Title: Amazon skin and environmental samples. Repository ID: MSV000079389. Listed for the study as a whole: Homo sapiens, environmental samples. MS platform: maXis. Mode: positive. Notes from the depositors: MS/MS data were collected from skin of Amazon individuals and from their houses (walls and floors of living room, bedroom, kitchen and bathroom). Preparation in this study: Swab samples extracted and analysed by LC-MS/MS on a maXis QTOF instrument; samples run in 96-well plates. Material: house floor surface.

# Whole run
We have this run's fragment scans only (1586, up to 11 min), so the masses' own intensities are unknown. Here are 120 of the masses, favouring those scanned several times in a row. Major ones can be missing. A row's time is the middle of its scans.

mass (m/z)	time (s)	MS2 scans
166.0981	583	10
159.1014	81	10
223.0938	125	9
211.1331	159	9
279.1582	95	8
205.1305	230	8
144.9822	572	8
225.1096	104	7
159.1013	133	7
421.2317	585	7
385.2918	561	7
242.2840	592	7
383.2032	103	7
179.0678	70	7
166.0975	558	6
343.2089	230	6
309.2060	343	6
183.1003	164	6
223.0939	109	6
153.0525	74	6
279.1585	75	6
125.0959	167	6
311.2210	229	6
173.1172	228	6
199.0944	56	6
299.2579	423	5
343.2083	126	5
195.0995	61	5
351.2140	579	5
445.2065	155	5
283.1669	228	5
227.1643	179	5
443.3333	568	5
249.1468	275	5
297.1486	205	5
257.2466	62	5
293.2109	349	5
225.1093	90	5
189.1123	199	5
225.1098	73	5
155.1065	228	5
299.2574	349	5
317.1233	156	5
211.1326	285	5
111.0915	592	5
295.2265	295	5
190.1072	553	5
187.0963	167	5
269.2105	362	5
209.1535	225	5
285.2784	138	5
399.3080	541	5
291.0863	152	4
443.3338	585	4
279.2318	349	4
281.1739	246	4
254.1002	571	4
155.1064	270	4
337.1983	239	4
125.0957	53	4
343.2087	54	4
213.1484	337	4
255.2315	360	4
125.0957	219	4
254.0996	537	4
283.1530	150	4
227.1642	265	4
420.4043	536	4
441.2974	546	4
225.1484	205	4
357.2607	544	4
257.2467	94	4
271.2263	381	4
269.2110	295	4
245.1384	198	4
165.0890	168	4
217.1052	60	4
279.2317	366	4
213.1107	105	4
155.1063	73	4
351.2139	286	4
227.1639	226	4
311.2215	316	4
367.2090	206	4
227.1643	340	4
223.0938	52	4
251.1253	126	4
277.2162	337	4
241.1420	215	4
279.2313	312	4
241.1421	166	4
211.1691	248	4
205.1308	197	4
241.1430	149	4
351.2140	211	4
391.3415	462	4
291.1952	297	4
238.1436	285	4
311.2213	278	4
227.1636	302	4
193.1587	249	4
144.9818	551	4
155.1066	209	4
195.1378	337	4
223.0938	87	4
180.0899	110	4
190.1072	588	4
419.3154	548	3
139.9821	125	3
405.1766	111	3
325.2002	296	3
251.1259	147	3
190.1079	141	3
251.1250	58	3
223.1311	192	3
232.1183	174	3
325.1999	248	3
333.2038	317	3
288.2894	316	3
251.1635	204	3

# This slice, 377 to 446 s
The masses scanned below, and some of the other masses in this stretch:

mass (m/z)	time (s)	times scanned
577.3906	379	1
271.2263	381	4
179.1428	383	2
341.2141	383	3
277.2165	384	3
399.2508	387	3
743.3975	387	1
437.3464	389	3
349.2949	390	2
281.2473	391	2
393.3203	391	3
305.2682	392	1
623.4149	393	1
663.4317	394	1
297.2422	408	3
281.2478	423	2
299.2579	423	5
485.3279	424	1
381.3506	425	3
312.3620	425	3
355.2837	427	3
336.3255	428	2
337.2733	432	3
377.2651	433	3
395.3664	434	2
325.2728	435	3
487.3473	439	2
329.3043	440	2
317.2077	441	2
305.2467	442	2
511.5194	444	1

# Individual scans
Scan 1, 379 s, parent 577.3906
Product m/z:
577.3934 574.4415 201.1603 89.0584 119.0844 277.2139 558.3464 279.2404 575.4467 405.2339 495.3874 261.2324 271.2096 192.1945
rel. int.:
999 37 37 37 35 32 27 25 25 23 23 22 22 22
Tentative composition C28H58NaO10+. This ion alone may not settle the call.

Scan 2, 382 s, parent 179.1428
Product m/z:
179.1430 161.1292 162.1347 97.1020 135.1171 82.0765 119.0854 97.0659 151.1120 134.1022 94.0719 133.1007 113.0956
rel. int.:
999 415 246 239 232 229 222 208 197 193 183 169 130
Ion formula C12H19O+; adduct and structure open. Estimated probability 0.94.
Peak formulas, by exact mass: m/z 179.1430 C12H19O+ (precursor); m/z 151.1120 C10H15O+ (loss of C2H4); m/z 135.1171 C10H15+ (loss of C2H4O); m/z 133.1007 C10H13+ (loss of C2H6O); m/z 119.0854 C9H11+ (loss of C3H8O); m/z 113.0956 C7H13O+ (loss of C5H6); m/z 97.1020 C7H13+ (loss of C5H6O); m/z 97.0659 C6H9O+ (loss of C6H10)

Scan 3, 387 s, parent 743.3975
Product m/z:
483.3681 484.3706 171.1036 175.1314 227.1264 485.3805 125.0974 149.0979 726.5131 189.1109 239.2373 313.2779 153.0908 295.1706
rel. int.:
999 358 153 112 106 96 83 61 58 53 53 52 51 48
Tentatively the lipid PI 25:1;O2 (C34H63O15P, [M+H]+). Estimated probability 0.62.
Peak formulas, by exact mass: m/z 485.3805 C28H53O6+; m/z 483.3681 C28H51O6+; m/z 295.1706 C20H23O2+; m/z 239.2373 C16H31O+; m/z 227.1264 C12H19O4+; m/z 189.1109 C9H17O4+; m/z 153.0908 C9H13O2+

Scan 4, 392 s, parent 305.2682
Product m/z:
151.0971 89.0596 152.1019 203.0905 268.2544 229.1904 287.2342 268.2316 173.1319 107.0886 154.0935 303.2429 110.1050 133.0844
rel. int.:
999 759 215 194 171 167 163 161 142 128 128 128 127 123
C17H37O4+; most likely C17H36O4 as [M+H]+. No structure assigned. Some main peaks are unassigned, so the spectrum may be mixed.

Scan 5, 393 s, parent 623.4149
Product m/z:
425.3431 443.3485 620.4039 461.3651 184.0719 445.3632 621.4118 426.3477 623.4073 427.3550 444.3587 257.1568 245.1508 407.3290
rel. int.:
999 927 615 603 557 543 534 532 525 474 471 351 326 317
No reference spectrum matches. No formula scored well. Precursor loses C6H12O6 to 443.3485.

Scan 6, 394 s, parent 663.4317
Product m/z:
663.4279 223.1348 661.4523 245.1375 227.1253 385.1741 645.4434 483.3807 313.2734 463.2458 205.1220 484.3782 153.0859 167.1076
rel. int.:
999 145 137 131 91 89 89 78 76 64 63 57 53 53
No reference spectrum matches. No formula scored well. By mass alone: 167.1076 C10H15O2+.

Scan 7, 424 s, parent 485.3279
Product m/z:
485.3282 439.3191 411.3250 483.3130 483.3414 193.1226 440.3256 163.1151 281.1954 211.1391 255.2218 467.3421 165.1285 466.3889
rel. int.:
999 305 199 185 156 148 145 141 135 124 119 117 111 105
C30H45O5+; most likely C30H44O5 as [M+H]+. No structure assigned.

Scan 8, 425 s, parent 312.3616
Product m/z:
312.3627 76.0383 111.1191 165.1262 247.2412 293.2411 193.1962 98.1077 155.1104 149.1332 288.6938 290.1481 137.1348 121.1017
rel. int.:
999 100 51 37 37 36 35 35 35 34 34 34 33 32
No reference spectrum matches. No formula scored well. By mass alone: 76.0383 C2H6NO2+.

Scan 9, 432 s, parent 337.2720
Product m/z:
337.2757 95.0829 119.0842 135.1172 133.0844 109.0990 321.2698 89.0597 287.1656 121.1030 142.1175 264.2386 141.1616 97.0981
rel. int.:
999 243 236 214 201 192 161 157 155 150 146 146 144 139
Tentative composition C21H37O3+. This scan alone may not settle the call.

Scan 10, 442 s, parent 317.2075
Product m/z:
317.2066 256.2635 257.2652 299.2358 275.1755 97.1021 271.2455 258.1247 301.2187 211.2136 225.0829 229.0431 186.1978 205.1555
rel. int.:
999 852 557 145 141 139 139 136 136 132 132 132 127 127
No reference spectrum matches. No formula scored well. By mass alone: 97.1021 C7H13+.

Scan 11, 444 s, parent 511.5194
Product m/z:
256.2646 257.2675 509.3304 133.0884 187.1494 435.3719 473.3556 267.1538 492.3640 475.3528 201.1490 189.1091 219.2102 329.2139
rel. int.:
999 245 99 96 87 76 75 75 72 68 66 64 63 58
Possibly a dimer of the ion at 256.2646. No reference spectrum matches. Ranked ion formulas (unconfirmed): C32H67N2O2+, score 0.14.

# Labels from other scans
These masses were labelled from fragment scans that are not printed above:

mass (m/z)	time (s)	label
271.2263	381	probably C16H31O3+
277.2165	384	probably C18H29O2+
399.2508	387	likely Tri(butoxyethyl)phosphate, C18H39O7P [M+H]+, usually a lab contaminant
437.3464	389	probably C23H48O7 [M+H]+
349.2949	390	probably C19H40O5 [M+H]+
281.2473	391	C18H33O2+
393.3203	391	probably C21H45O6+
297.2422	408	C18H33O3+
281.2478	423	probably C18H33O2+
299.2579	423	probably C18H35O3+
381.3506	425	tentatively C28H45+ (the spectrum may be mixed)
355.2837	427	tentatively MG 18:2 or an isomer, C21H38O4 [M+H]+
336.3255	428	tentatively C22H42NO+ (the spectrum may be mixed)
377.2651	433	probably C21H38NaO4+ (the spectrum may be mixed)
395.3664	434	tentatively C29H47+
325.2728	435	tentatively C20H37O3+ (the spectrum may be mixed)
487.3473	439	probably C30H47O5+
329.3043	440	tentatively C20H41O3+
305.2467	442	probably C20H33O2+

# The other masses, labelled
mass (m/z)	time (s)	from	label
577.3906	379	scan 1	tentatively C28H58NaO10+
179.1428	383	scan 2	C12H19O+
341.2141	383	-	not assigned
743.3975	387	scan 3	tentatively PI 25:1;O2, C34H63O15P [M+H]+
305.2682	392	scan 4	probably C17H36O4 [M+H]+ (the spectrum may be mixed)
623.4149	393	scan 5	not assigned
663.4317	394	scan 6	not assigned
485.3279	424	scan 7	probably C30H44O5 [M+H]+
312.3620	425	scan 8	not assigned
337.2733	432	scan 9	tentatively C21H37O3+
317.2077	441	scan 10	not assigned
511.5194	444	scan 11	not assigned